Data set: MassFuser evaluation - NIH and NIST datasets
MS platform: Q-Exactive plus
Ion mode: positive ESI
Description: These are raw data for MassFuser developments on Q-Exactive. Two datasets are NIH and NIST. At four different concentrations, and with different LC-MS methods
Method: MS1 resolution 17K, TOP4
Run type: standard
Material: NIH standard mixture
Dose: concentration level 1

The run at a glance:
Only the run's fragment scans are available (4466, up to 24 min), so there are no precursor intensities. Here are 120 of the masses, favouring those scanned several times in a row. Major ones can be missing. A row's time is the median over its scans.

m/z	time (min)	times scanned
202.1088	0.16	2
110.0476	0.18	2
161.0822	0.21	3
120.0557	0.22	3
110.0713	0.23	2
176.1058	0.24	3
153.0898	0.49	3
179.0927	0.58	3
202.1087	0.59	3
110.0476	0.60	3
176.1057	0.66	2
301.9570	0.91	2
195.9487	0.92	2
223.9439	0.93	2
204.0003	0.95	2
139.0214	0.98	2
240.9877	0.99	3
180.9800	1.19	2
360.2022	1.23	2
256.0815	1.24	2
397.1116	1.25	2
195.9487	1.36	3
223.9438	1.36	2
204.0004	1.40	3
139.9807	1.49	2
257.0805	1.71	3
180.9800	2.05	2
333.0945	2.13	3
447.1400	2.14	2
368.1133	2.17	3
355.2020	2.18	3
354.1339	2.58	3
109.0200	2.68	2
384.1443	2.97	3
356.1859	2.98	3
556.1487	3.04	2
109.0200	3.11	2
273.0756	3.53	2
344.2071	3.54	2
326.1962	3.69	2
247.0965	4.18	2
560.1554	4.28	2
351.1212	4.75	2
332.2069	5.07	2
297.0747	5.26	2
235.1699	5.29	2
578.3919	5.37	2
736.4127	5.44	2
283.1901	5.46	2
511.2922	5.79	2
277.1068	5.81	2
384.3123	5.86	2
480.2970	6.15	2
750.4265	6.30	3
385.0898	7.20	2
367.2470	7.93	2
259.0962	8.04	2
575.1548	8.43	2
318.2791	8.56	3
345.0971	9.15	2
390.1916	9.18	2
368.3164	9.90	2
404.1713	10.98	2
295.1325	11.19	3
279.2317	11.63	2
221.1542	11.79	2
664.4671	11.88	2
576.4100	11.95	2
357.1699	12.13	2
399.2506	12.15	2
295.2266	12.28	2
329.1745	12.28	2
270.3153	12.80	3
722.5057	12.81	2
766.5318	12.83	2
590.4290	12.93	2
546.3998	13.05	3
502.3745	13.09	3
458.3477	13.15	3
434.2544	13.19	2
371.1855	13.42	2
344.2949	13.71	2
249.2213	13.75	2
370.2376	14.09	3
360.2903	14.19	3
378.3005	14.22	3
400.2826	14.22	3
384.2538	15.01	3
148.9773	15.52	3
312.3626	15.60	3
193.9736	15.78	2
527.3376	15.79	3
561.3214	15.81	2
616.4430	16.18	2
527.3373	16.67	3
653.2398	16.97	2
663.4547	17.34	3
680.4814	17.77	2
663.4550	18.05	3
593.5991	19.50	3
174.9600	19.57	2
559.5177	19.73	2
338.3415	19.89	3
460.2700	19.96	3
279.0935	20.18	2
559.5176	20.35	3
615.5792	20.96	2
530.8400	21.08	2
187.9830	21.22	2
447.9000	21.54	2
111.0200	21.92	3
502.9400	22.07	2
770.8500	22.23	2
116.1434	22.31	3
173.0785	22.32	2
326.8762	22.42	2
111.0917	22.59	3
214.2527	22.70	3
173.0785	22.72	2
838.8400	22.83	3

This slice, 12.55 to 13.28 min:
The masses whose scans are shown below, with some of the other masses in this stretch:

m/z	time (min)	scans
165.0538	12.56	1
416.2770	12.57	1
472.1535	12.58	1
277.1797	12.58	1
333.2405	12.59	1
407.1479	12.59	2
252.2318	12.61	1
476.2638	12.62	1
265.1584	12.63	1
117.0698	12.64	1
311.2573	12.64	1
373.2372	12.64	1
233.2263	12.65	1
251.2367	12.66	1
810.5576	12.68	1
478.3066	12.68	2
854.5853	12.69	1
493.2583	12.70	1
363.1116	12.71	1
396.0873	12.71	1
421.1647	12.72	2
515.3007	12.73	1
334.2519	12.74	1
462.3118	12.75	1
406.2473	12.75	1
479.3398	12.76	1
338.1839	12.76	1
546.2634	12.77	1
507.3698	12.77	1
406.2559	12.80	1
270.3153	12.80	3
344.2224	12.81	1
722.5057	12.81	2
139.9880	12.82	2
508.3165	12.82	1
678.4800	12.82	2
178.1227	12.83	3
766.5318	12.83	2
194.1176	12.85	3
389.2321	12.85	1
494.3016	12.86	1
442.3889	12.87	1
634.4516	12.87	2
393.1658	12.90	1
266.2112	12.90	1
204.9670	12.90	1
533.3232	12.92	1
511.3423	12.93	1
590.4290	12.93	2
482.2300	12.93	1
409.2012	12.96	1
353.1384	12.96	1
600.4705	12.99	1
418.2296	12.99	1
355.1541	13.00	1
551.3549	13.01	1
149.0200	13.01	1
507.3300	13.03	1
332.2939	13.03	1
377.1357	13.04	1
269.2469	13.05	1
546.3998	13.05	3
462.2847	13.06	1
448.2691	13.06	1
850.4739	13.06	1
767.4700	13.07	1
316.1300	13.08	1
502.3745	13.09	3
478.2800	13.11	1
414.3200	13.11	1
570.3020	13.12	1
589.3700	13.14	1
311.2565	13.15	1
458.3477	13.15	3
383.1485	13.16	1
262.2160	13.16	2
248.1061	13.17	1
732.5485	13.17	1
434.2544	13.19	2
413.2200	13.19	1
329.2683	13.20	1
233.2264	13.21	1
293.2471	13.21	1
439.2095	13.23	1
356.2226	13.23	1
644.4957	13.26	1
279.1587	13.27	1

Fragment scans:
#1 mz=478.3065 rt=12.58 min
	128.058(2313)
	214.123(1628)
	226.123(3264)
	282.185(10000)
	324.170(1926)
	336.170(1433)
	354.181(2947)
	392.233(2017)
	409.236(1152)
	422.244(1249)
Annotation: Ion C29H40N3O3+, likely [M+H]+ of C29H39N3O3; structure open.
Peak assignments: 214.123: C14H16NO+; 226.123: C15H16NO+; 282.185: C19H24NO+; 324.170: C19H22N3O2+; 336.170: C20H22N3O2+; 354.181: C20H24N3O3+; 392.233: C24H30N3O2+; 409.236: C24H31N3O3+•; 422.244: C25H32N3O3+

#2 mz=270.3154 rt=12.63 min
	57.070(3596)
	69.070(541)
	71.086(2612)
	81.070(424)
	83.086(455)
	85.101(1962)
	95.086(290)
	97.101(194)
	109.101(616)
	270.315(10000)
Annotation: Ion formula C18H40N+; adduct and structure open. Class: Organonitrogen compounds.
Peak assignments: 57.070: C4H9+; 69.070: C5H9+; 71.086: C5H11+; 83.086: C6H11+; 85.101: C6H13+; 97.101: C7H13+; 270.315: C18H40N+ precursor

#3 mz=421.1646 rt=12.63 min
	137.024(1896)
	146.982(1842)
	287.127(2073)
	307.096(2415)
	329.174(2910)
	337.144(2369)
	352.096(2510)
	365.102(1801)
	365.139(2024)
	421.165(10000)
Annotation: Tentative composition C25H25O6+.
Peak assignments: 137.024: C7H5O3+; 287.127: C17H19O4+; 307.096: C19H15O4+; 337.144: C21H21O4+; 352.096: C20H16O6+•; 365.102: C21H17O6+; 365.139: C22H21O5+; 421.165: C25H25O6+ precursor
Chance of each structure for C25H24O6 [M+H]+: CC(C)=CCc1cc(-c2cc(=O)c3c(O)cc4c(c3o2)C=CC(C)(C)O4)cc(O)c1O, p=0.11; something else, p=0.89

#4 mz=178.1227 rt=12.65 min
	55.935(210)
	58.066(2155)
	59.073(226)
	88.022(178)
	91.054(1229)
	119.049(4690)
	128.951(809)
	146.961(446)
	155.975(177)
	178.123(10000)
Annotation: Ion formula C11H16NO+; adduct and structure open.
Peak assignments: 58.066: C3H8N+; 91.054: C7H7+; 119.049: C8H7O+; 178.123: C11H16NO+ precursor
Chance of each structure for C11H16NO [M]+: (3-formylphenyl)methyl-trimethylazanium, C[N+](C)(C)Cc1cccc(C=O)c1, p=0.34; (2-formylphenyl)methyl-trimethylazanium, C[N+](C)(C)Cc1ccccc1C=O, p=0.27; trimethyl(phenacyl)azanium, C[N+](C)(C)CC(=O)c1ccccc1, p=0.16; (4-formylphenyl)methyl-trimethylazanium, C[N+](C)(C)Cc1ccc(C=O)cc1, p=0.04; something else, p=0.19

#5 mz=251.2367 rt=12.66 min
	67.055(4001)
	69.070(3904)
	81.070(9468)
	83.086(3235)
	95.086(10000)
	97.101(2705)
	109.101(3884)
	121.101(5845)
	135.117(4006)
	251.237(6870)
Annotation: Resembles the [M+H-H2O]+ spectrum of FA 18:1 (m/z 265.2526); the precursor differs by -CH2. 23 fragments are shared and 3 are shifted. Ion formula C17H31O+.
Peak assignments: 67.055: C5H7+; 69.070: C5H9+; 81.070: C6H9+; 83.086: C6H11+; 95.086: C7H11+; 97.101: C7H13+; 109.101: C8H13+; 121.101: C9H13+; 135.117: C10H15+; 251.237: C17H31O+ precursor

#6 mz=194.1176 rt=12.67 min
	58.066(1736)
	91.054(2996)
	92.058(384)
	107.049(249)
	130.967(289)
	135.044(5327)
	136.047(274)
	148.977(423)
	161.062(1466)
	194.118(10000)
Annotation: Ion formula C11H16NO2+; adduct and structure open.
Peak assignments: 58.066: C3H8N+; 91.054: C7H7+; 107.049: C7H7O+; 135.044: C8H7O2+; 194.118: C11H16NO2+ precursor
Chance of each structure for C11H16NO2 [M]+: benzyl-(carboxymethyl)-dimethylazanium, C[N+](C)(CC(=O)O)Cc1ccccc1, p=0.06; (4-carboxyphenyl)methyl-trimethylazanium, C[N+](C)(C)Cc1ccc(C(=O)O)cc1, p=0.04; something else, p=0.90

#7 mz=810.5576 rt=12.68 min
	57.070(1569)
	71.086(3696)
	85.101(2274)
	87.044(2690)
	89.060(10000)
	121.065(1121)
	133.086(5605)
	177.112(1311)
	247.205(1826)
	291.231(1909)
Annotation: Tentatively CCCCCCCCCc1ccc(OCCOCCOCCOCCOCCOCCOCCOCCOCCOCCOCCOCCOCCO)cc1 or a related isomer (C41H76O14, [M+NH4]+).
Peak assignments: 57.070: C4H9+; 71.086: C5H11+; 85.101: C6H13+; 87.044: C4H7O2+; 89.060: C4H9O2+; 121.065: C8H9O+; 133.086: C6H13O3+; 177.112: C8H17O4+; 247.205: C17H27O+; 291.231: C19H31O2+
Chance of each structure for C41H76O14 [M+NH4]+: CCCCCCCCCc1ccc(OCCOCCOCCOCCOCCOCCOCCOCCOCCOCCOCCOCCOCCO)cc1, p=0.23; CCCCCCC(C)(C)c1ccc(OCCOCCOCCOCCOCCOCCOCCOCCOCCOCCOCCOCCOCCO)cc1, p=0.05; CCC(C)CCC(CC)c1ccc(OCCOCCOCCOCCOCCOCCOCCOCCOCCOCCOCCOCCOCCO)cc1, p=0.05; CCCCCC(C)(CC)c1ccc(OCCOCCOCCOCCOCCOCCOCCOCCOCCOCCOCCOCCOCCO)cc1, p=0.03; something else, p=0.64

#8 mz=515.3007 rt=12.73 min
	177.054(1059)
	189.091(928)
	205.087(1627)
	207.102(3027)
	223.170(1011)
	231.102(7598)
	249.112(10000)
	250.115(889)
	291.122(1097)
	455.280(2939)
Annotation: Ion formula C30H43O7+; adduct and structure open.
Peak assignments: 177.054: C10H9O3+; 189.091: C12H13O2+; 205.087: C12H13O3+; 207.102: C12H15O3+; 223.170: C14H23O2+; 231.102: C14H15O3+; 249.112: C14H17O4+; 291.122: C16H19O5+; 455.280: C28H39O5+
Chance of each structure: Cochlioquinone A, CCC(C)C(OC(C)=O)C(C)C1=CC(=O)C2=C(OC3(C)CCC4OC(C(C)(C)O)CCC4(C)C3C2O)C1=O as [M+H-H2O]+, p=0.23; Stemphone C, CC=C(C)C(OC(C)=O)C(C)C1=CC(=O)C2=C(OC3(C)CCC4OC(C(C)(C)O)CCC4(C)C3C2)C1=O as [M+H]+, p=0.08; something else, p=0.69

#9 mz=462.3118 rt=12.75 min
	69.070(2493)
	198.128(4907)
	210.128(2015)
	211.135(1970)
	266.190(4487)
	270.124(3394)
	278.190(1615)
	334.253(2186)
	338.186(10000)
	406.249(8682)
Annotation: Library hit: echinulin; C29H39N3O2; [M+H]+; C(C=C(C)C)c1cc(CC=C(C)C)cc2c(CC3NC(=O)C(C)NC3=O)c(C(C)(C)C=C)[nH]c12. (Organic acids and derivatives / Carboxylic acids and derivatives).
Peak assignments: 198.128: C14H16N+; 210.128: C15H16N+; 211.135: C15H17N+•; 266.190: C19H24N+; 270.124: C15H16N3O2+; 278.190: C20H24N+; 334.253: C24H32N+; 338.186: C20H24N3O2+; 406.249: C25H32N3O2+

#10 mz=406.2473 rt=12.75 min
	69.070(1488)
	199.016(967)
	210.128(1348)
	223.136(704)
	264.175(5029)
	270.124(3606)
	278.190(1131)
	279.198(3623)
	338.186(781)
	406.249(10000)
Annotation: Ion C25H32N3O2+, likely [M+H]+ of C25H31N3O2; structure open. Class: Carboxylic acids and derivatives.
Peak assignments: 69.070: C5H9+; 210.128: C15H16N+; 223.136: C16H17N+•; 264.175: C19H22N+; 270.124: C15H16N3O2+; 278.190: C20H24N+; 279.198: C20H25N+•; 338.186: C20H24N3O2+; 406.249: C25H32N3O2+ precursor

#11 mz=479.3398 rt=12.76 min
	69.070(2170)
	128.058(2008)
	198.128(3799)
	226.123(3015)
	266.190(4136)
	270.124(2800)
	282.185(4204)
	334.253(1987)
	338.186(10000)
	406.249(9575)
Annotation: Elutes with scan 9, and the two masses fit one molecule, C29H39N3O2, as [M+H]+ there and [M+NH4]+ here. So this ion is probably C29H43N4O2+.
Peak assignments: 69.070: C5H9+; 198.128: C14H16N+; 226.123: C15H16NO+; 266.190: C19H24N+; 270.124: C15H16N3O2+; 282.185: C19H24NO+; 334.253: C24H32N+; 338.186: C20H24N3O2+; 406.249: C25H32N3O2+
Chance of each structure for C29H39N3O2 [M+NH4]+: echinulin, C=CC(C)(C)c1[nH]c2c(CC=C(C)C)cc(CC=C(C)C)cc2c1CC1N=C(O)C(C)N=C1O, p=0.16; something else, p=0.84

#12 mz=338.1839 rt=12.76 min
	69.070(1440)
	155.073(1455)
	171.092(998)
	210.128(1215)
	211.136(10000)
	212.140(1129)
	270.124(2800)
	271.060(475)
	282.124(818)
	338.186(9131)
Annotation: Fragments with one fitting formula: 171.092 C11H11N2+, 69.070 C5H9+. No formula scored well. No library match.

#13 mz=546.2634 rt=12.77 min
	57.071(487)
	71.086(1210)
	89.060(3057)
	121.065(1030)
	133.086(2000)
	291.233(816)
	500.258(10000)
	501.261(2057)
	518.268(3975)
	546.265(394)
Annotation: Neutral losses: CO to 518.268, CH2O2 to 500.258. Fragments with one fitting formula: 133.086 C6H13O3+, 121.065 C8H9O+, 89.060 C4H9O2+, 71.086 C5H11+. Often a marker: 133.086 (polyethylene glycol unit), 89.060 (polyethylene glycol unit); isomers are possible. No formula scored well. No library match.

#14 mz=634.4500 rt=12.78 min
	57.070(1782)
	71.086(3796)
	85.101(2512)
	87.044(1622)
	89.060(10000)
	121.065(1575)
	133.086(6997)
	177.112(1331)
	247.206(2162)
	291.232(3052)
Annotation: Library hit: Nonoxynol-9; C33H60O10; [M+NH4]+; CCCCCCCCCc1ccc(OCCOCCOCCOCCOCCOCCOCCOCCOCCO)cc1.
Peak assignments: 57.070: C4H9+ (piece *CCCC); 71.086: C5H11+ (piece *CCCCC); 85.101: C6H13+ (piece *CCCCCC); 87.044: C4H7O2+; 89.060: C4H9O2+ (piece *CCOCCO); 121.065: C8H9O+; 133.086: C6H13O3+ (piece *CCOCCOCCO); 177.112: C8H17O4+ (piece *CCOCCOCCOCCO); 247.206: C17H27O+ (piece *CCOc1ccc(CCCCCCCCC)cc1); 291.232: C19H31O2+ (piece *CCOCCOc1ccc(CCCCCCCCC)cc1)

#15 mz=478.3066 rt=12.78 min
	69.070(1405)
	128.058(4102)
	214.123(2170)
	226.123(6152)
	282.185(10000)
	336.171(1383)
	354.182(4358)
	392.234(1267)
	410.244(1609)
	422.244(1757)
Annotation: Ion C29H40N3O3+, likely [M+H]+ of C29H39N3O3; structure open.
Peak assignments: 69.070: C5H9+; 214.123: C14H16NO+; 226.123: C15H16NO+; 282.185: C19H24NO+; 336.171: C20H22N3O2+; 354.182: C20H24N3O3+; 392.234: C24H30N3O2+; 410.244: C24H32N3O3+; 422.244: C25H32N3O3+

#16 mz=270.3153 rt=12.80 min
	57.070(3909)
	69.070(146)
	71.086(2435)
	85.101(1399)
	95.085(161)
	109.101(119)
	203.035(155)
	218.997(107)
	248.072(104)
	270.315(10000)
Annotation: Ion formula C18H40N+; adduct and structure open.
Peak assignments: 57.070: C4H9+; 71.086: C5H11+; 85.101: C6H13+; 270.315: C18H40N+ precursor

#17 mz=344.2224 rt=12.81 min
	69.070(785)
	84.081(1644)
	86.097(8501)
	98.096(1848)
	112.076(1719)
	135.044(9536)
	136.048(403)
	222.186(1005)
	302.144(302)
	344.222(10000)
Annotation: Putatively Piperolein B (C21H29NO3, [M+H]+): O=C(CCCCCCC=Cc1ccc2c(c1)OCO2)N1CCCCC1 A positional isomer or stereoisomer could give the same spectrum. Belongs to Organoheterocyclic compounds > Benzodioxoles.
Peak assignments: 69.070: C5H9+; 84.081: C5H10N+ tetrahydropyridinium (piperidine type); 86.097: C5H12N+ (piece *N1CCCCC1); 98.096: C6H12N+; 112.076: C6H10NO+ (piece *C(=O)N1CCCCC1); 135.044: C8H7O2+; 222.186: C14H24NO+ (piece *C=CCCCCCCC(=O)N1CCCCC1); 344.222: C21H30NO3+ precursor

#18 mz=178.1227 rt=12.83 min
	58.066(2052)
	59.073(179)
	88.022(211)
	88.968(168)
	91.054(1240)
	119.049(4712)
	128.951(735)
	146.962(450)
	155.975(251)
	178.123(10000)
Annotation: Ion formula C11H16NO+; adduct and structure open.
Peak assignments: 58.066: C3H8N+; 91.054: C7H7+; 119.049: C8H7O+; 178.123: C11H16NO+ precursor
Chance of each structure for C11H16NO [M]+: (3-formylphenyl)methyl-trimethylazanium, C[N+](C)(C)Cc1cccc(C=O)c1, p=0.34; (2-formylphenyl)methyl-trimethylazanium, C[N+](C)(C)Cc1ccccc1C=O, p=0.27; trimethyl(phenacyl)azanium, C[N+](C)(C)CC(=O)c1ccccc1, p=0.16; (4-formylphenyl)methyl-trimethylazanium, C[N+](C)(C)Cc1ccc(C=O)cc1, p=0.04; something else, p=0.19

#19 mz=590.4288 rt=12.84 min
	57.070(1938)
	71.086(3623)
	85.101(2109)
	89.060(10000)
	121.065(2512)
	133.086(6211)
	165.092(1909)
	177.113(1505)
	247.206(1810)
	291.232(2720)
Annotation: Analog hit: Nonoxynol-9 | CCCCCCCCCc1ccc(OCCOCCOCCOCCOCCOCCOCCOCCOCCO)cc1 | [M+NH4]+ | delta -44.0262 | -C2H4O. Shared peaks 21, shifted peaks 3. So [M+NH4]+ of C31H56O9.
Peak assignments: 57.070: C4H9+; 71.086: C5H11+; 85.101: C6H13+; 121.065: C8H9O+; 165.092: C10H13O2+; 247.206: C17H27O+; 291.232: C19H31O2+

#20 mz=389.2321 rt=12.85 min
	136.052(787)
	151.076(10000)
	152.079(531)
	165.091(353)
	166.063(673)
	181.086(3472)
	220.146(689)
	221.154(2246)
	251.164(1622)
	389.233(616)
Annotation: Ion formula C23H33O5+; adduct and structure open.
Peak assignments: 151.076: C9H11O2+; 181.086: C10H13O3+; 221.154: C14H21O2+; 251.164: C15H23O3+; 389.233: C23H33O5+ precursor

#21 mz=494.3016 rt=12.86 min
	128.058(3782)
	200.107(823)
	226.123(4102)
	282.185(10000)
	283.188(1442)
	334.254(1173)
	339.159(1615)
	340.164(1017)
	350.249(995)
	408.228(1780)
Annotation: Ion C29H40N3O4+, likely [M+H]+ of C29H39N3O4; structure open.
Peak assignments: 200.107: C13H14NO+; 226.123: C15H16NO+; 282.185: C19H24NO+; 334.254: C24H32N+; 339.159: C21H23O4+; 350.249: C24H32NO+; 408.228: C24H30N3O3+
Chance of each structure for C29H39N3O4 [M+H]+: C=CC(C)(C)C(=O)Nc1c(CC=C(C)C)cc(CC=C(C)C)cc1C(=O)CC1NC(=O)C(C)NC1=O, p=0.16; something else, p=0.84

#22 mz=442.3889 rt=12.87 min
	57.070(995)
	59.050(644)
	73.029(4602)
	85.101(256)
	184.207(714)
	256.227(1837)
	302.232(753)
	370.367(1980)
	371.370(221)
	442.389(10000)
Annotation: Ion formula C26H52NO4+; adduct and structure open.
Peak assignments: 57.070: C4H9+; 59.050: C3H7O+; 73.029: C3H5O2+; 85.101: C6H13+; 184.207: C12H26N+; 256.227: C15H30NO2+; 302.232: C16H32NO4+; 370.367: C23H48NO2+; 442.389: C26H52NO4+ precursor

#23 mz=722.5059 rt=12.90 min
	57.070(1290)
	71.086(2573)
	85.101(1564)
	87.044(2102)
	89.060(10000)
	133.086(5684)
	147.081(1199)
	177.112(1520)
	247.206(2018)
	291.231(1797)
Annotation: Tentatively CCCCCCCCCc1ccc(OCCOCCOCCOCCOCCOCCOCCOCCOCCOCCOCCO)cc1 or a related isomer (C37H68O12, [M+NH4]+). Class: Phenol ethers.
Peak assignments: 57.070: C4H9+; 71.086: C5H11+; 85.101: C6H13+; 87.044: C4H7O2+; 89.060: C4H9O2+; 133.086: C6H13O3+; 147.081: C10H11O+; 177.112: C8H17O4+; 247.206: C17H27O+; 291.231: C19H31O2+
Chance of each structure for C37H68O12 [M+NH4]+: CCCCCCCCCc1ccc(OCCOCCOCCOCCOCCOCCOCCOCCOCCOCCOCCO)cc1, p=0.37; CCCCCCC(C)(C)c1ccc(OCCOCCOCCOCCOCCOCCOCCOCCOCCOCCOCCO)cc1, p=0.11; CCC(C)CCC(CC)c1ccc(OCCOCCOCCOCCOCCOCCOCCOCCOCCOCCOCCO)cc1, p=0.06; something else, p=0.46

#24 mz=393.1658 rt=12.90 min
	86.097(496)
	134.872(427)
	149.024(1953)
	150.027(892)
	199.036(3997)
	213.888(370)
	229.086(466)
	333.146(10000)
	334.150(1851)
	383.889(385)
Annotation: Ion C22H26NaO5+, likely [M+Na]+ of C22H26O5; structure open.
Peak assignments: 149.024: C8H5O3+; 199.036: C10H8NaO3+; 229.086: C14H13O3+; 333.146: C20H22NaO3+
Chance of each structure for C22H26O5 [M+Na]+: CC(=O)OC(CC=C(C)C)C(C)=CCOc1cc(=O)oc2cccc(C)c12, p=0.06; CC(=O)OCC(=CCOc1cc(=O)oc2cccc(C)c12)CCC=C(C)C, p=0.04; something else, p=0.90

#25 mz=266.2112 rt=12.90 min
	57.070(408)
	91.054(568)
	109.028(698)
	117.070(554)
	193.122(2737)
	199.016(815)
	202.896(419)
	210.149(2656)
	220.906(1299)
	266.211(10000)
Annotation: Ion C16H28NO2+, likely [M+H]+ of C16H27NO2; structure open.
Peak assignments: 57.070: C4H9+; 91.054: C7H7+; 109.028: C6H5O2+; 117.070: C9H9+; 193.122: C12H17O2+; 210.149: C12H20NO2+; 266.211: C16H28NO2+ precursor

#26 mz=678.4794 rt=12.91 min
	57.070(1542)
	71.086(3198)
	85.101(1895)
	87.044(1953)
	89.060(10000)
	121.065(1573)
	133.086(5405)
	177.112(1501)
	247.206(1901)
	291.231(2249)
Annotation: Tentatively CCCCCCCCCc1ccc(OCCOCCOCCOCCOCCOCCOCCOCCOCCOCCO)cc1 or a related isomer (C35H64O11, [M+NH4]+).
Peak assignments: 57.070: C4H9+; 71.086: C5H11+; 85.101: C6H13+; 87.044: C4H7O2+; 89.060: C4H9O2+; 121.065: C8H9O+; 133.086: C6H13O3+; 177.112: C8H17O4+; 247.206: C17H27O+; 291.231: C19H31O2+
Chance of each structure for C35H64O11 [M+NH4]+: CCCCCCCCCc1ccc(OCCOCCOCCOCCOCCOCCOCCOCCOCCOCCO)cc1, p=0.18; CCCCCCC(C)(C)c1ccc(OCCOCCOCCOCCOCCOCCOCCOCCOCCOCCO)cc1, p=0.14; CC(C)CC(C)CC(C)c1ccc(OCCOCCOCCOCCOCCOCCOCCOCCOCCOCCO)cc1, p=0.06; something else, p=0.62

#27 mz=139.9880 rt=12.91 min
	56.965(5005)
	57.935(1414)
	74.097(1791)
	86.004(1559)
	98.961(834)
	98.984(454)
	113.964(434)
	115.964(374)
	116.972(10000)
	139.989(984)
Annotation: Likely inorganic or metal-containing ion.

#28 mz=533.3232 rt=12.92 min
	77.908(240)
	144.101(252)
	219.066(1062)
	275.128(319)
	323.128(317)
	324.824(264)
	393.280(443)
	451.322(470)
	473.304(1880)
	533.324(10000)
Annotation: Tentative composition C32H46NaO5+. This scan alone may not settle the call.
Peak assignments: 219.066: C12H11O4+; 275.128: C16H19O4+; 323.128: C20H19O4+; 393.280: C27H37O2+; 451.322: C30H43O3+; 473.304: C30H42NaO3+; 533.324: C32H46NaO5+ precursor

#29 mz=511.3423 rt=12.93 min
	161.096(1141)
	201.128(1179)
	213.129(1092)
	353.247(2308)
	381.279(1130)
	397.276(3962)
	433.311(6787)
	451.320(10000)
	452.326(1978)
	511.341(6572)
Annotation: Ion formula C32H47O5+; adduct and structure open.
Peak assignments: 161.096: C11H13O+; 201.128: C14H17O+; 213.129: C15H17O+; 353.247: C24H33O2+; 381.279: C26H37O2+; 433.311: C30H41O2+; 451.320: C30H43O3+; 511.341: C32H47O5+ precursor
Chance of each structure for C32H46O5 [M+H]+: CC(=O)OC(CC(C)C1=C2C=CC3C4(C)CCC(=O)C(C)(C)C4CCC3(C)C2(C)CC1=O)C1OC1(C)C, p=0.20; something else, p=0.80

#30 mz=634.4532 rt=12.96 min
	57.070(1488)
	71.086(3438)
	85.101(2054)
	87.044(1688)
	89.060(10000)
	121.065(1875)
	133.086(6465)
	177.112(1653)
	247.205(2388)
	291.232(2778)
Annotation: [M+NH4]+, C33H60O10, CCCCCCCCCc1ccc(OCCOCCOCCOCCOCCOCCOCCOCCOCCO)cc1, Nonoxynol-9 [level 2]. Belongs to Benzenoids > Phenol ethers.
Peak assignments: 57.070: C4H9+ (piece *CCCC); 71.086: C5H11+ (piece *CCCCC); 85.101: C6H13+ (piece *CCCCCC); 87.044: C4H7O2+; 89.060: C4H9O2+ (piece *CCOCCO); 121.065: C8H9O+; 133.086: C6H13O3+ (piece *CCOCCOCCO); 177.112: C8H17O4+ (piece *CCOCCOCCOCCO); 247.205: C17H27O+ (piece *CCOc1ccc(CCCCCCCCC)cc1); 291.232: C19H31O2+ (piece *CCOCCOc1ccc(CCCCCCCCC)cc1)

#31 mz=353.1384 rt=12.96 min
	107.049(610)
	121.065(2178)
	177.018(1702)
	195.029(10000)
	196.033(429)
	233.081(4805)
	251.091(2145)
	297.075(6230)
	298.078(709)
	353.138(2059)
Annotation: Ion formula C21H21O5+; adduct and structure open.
Peak assignments: 107.049: C7H7O+; 121.065: C8H9O+; 177.018: C9H5O4+; 195.029: C9H7O5+; 233.081: C13H13O4+; 251.091: C13H15O5+; 297.075: C17H13O5+; 353.138: C21H21O5+ precursor

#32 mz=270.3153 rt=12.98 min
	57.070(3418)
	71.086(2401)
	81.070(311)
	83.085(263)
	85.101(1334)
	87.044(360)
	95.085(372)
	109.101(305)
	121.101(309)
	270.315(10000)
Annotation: Ion formula C18H40N+; adduct and structure open. Class: Organonitrogen compounds.
Peak assignments: 57.070: C4H9+; 71.086: C5H11+; 83.085: C6H11+; 85.101: C6H13+; 270.315: C18H40N+ precursor

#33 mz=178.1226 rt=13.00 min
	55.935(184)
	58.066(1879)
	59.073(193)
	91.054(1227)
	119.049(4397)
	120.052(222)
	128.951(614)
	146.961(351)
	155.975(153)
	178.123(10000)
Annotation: Ion formula C11H16NO+; adduct and structure open. Class: Benzene and substituted derivatives.
Peak assignments: 58.066: C3H8N+; 91.054: C7H7+; 119.049: C8H7O+; 178.123: C11H16NO+ precursor
Chance of each structure for C11H16NO [M]+: (3-formylphenyl)methyl-trimethylazanium, C[N+](C)(C)Cc1cccc(C=O)c1, p=0.34; (2-formylphenyl)methyl-trimethylazanium, C[N+](C)(C)Cc1ccccc1C=O, p=0.27; trimethyl(phenacyl)azanium, C[N+](C)(C)CC(=O)c1ccccc1, p=0.16; (4-formylphenyl)methyl-trimethylazanium, C[N+](C)(C)Cc1ccc(C=O)cc1, p=0.04; something else, p=0.19

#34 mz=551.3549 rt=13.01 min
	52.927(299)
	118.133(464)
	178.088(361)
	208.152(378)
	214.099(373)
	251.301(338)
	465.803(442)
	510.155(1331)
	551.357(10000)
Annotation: Ion formula C29H52NaO8+; adduct and structure open. This ion alone may not settle the call.

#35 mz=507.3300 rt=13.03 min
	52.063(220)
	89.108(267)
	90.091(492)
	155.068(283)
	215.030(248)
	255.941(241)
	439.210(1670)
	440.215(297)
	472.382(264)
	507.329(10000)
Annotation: Ion formula C27H48NaO7+; adduct and structure open. This ion alone may not settle the call.

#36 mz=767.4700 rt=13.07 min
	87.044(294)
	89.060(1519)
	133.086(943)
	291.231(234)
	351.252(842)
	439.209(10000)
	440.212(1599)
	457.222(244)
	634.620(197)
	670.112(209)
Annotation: Fragments with one fitting formula: 133.086 C6H13O3+, 89.060 C4H9O2+. Often a marker: 89.060 (polyethylene glycol unit); isomers are possible. No formula scored well. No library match.

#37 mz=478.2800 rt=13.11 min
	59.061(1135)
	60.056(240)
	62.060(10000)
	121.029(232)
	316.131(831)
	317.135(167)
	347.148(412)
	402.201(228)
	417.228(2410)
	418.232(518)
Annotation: Fragments with one fitting formula: 62.060 C2H8NO+, 59.061 C2H7N2+. No formula scored well. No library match.

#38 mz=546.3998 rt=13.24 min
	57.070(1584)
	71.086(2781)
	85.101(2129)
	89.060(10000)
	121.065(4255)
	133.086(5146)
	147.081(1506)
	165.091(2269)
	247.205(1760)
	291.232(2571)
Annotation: Tentatively CCCCCCCCCc1ccc(OCCOCCOCCOCCOCCOCCOCCO)cc1 (C29H52O8, [M+NH4]+). Class: Phenol ethers.
Peak assignments: 57.070: C4H9+; 71.086: C5H11+; 85.101: C6H13+; 121.065: C8H9O+; 147.081: C10H11O+; 165.091: C10H13O2+; 247.205: C17H27O+; 291.232: C19H31O2+
Chance of each structure for C29H52O8 [M+NH4]+: CCCCCCCCCc1ccc(OCCOCCOCCOCCOCCOCCOCCO)cc1, p=0.55; CCCCCCC(C)(C)c1ccc(OCCOCCOCCOCCOCCOCCOCCO)cc1, p=0.09; CCC(C)CCC(CC)c1ccc(OCCOCCOCCOCCOCCOCCOCCO)cc1, p=0.04; something else, p=0.32

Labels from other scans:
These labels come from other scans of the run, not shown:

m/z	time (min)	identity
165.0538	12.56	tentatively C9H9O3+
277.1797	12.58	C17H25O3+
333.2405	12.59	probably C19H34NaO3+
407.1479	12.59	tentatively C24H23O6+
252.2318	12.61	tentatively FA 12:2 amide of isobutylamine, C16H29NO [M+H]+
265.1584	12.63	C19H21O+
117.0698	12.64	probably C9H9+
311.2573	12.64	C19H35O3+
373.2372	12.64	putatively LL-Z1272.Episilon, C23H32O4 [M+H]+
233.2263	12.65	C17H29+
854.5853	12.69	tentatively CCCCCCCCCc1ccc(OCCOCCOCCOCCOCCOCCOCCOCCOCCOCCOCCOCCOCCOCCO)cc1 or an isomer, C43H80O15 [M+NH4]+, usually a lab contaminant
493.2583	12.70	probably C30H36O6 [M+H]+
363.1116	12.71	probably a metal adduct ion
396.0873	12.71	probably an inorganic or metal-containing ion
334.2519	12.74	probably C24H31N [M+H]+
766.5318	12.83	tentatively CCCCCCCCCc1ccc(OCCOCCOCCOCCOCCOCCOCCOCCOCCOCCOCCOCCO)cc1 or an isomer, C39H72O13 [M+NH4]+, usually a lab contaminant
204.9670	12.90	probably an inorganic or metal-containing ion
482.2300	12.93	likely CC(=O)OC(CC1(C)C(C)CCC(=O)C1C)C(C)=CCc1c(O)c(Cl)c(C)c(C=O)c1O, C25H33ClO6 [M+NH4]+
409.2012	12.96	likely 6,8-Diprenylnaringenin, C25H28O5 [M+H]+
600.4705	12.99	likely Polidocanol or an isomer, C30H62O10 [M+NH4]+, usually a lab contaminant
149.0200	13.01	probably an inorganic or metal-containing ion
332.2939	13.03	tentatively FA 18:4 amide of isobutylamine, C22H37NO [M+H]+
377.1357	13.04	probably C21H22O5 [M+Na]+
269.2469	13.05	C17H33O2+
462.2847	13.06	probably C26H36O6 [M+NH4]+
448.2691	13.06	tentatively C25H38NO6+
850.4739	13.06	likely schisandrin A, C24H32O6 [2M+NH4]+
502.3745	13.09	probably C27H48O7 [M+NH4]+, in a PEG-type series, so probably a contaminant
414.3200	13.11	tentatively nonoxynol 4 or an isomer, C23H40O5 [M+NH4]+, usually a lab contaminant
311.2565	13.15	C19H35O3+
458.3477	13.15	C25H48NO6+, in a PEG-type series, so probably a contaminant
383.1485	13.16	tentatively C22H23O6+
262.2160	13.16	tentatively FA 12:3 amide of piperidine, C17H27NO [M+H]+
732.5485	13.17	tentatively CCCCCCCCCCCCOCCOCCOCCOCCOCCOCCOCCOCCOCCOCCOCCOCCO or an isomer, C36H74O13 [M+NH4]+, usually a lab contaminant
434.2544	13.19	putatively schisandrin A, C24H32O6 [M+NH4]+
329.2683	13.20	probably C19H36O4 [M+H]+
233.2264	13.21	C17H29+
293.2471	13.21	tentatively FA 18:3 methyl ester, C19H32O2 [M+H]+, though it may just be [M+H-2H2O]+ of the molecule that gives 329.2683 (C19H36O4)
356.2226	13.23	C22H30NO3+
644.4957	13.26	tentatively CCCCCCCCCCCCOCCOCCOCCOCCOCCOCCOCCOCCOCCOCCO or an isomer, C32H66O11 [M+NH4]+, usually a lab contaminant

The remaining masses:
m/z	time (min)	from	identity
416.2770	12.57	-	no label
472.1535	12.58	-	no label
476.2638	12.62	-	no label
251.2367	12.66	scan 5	C17H31O+
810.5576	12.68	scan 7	tentatively CCCCCCCCCc1ccc(OCCOCCOCCOCCOCCOCCOCCOCCOCCOCCOCCOCCOCCO)cc1 or an isomer, C41H76O14 [M+NH4]+, usually a lab contaminant
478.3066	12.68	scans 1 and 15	probably C29H39N3O3 [M+H]+
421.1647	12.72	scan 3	tentatively C25H25O6+
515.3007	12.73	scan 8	C30H43O7+
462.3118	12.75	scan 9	putatively echinulin, C29H39N3O2 [M+H]+
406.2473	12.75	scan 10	probably C25H31N3O2 [M+H]+
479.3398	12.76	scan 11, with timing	probably [M+NH4]+ of the molecule that gives 462.3118 (putatively echinulin)
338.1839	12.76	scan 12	no label
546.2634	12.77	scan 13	no label
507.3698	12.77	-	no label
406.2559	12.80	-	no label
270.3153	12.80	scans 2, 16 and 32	C18H40N+
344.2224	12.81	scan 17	putatively Piperolein B, C21H29NO3 [M+H]+
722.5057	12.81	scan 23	tentatively CCCCCCCCCc1ccc(OCCOCCOCCOCCOCCOCCOCCOCCOCCOCCOCCO)cc1 or an isomer, C37H68O12 [M+NH4]+, usually a lab contaminant
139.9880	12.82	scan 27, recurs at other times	probably an inorganic or metal-containing ion (perhaps background, or a peak's tail)
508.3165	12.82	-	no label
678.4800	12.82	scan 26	tentatively CCCCCCCCCc1ccc(OCCOCCOCCOCCOCCOCCOCCOCCOCCOCCO)cc1 or an isomer, C35H64O11 [M+NH4]+, usually a lab contaminant
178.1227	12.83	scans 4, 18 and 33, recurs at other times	C11H16NO+ (perhaps background, or a peak's tail)
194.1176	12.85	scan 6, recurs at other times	C11H16NO2+ (perhaps background, or a peak's tail)
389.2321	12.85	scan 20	C23H33O5+
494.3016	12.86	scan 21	probably C29H39N3O4 [M+H]+
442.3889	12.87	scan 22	C26H52NO4+
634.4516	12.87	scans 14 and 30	putatively Nonoxynol-9, C33H60O10 [M+NH4]+, usually a lab contaminant
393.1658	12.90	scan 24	probably C22H26O5 [M+Na]+
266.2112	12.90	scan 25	probably C16H27NO2 [M+H]+
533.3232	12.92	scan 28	tentatively C32H46NaO5+
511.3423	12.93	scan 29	C32H47O5+
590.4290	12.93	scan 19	probably C31H56O9 [M+NH4]+
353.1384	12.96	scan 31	C21H21O5+
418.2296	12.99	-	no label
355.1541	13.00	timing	probably [M+H]+ of the molecule that gives 377.1357 (C21H22O5)
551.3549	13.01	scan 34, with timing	probably [M+Na]+ of the molecule that gives 546.3998 (tentatively CCCCCCCCCc1ccc(OCCOCCOCCOCCOCCOCCOCCO)cc1), usually a lab contaminant
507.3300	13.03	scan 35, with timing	probably [M+Na]+ of the molecule that gives 502.3745 (C27H48O7), in a PEG-type series, so probably a contaminant
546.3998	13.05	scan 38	tentatively CCCCCCCCCc1ccc(OCCOCCOCCOCCOCCOCCOCCO)cc1, C29H52O8 [M+NH4]+, usually a lab contaminant
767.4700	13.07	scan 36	no label
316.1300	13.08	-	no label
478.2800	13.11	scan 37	no label
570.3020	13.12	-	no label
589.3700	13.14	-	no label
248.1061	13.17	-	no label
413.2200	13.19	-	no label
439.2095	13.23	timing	probably [M+Na]+ of the molecule that gives 434.2544 (putatively schisandrin A)
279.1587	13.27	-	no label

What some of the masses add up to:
- At 12.75 min, 2 masses probably come from one molecule, putatively echinulin (C29H39N3O2): 462.3118 [M+H]+ and 479.3398 [M+NH4]+.
- At 13.04 min, 2 masses probably come from one molecule, C21H22O5: 377.1357 [M+Na]+ and 355.1541 [M+H]+.
- At 13.05 min, 2 masses probably come from one molecule, tentatively CCCCCCCCCc1ccc(OCCOCCOCCOCCOCCOCCOCCO)cc1 (C29H52O8), usually a lab contaminant: 546.3998 [M+NH4]+ and 551.3549 [M+Na]+.
- At 13.09 min, 2 masses probably come from one molecule, C27H48O7, in a PEG-type series, so probably a contaminant: 502.3745 [M+NH4]+ and 507.3300 [M+Na]+.
- At 13.19 min, 2 masses probably come from one molecule, putatively schisandrin A (C24H32O6): 434.2544 [M+NH4]+ and 439.2095 [M+Na]+.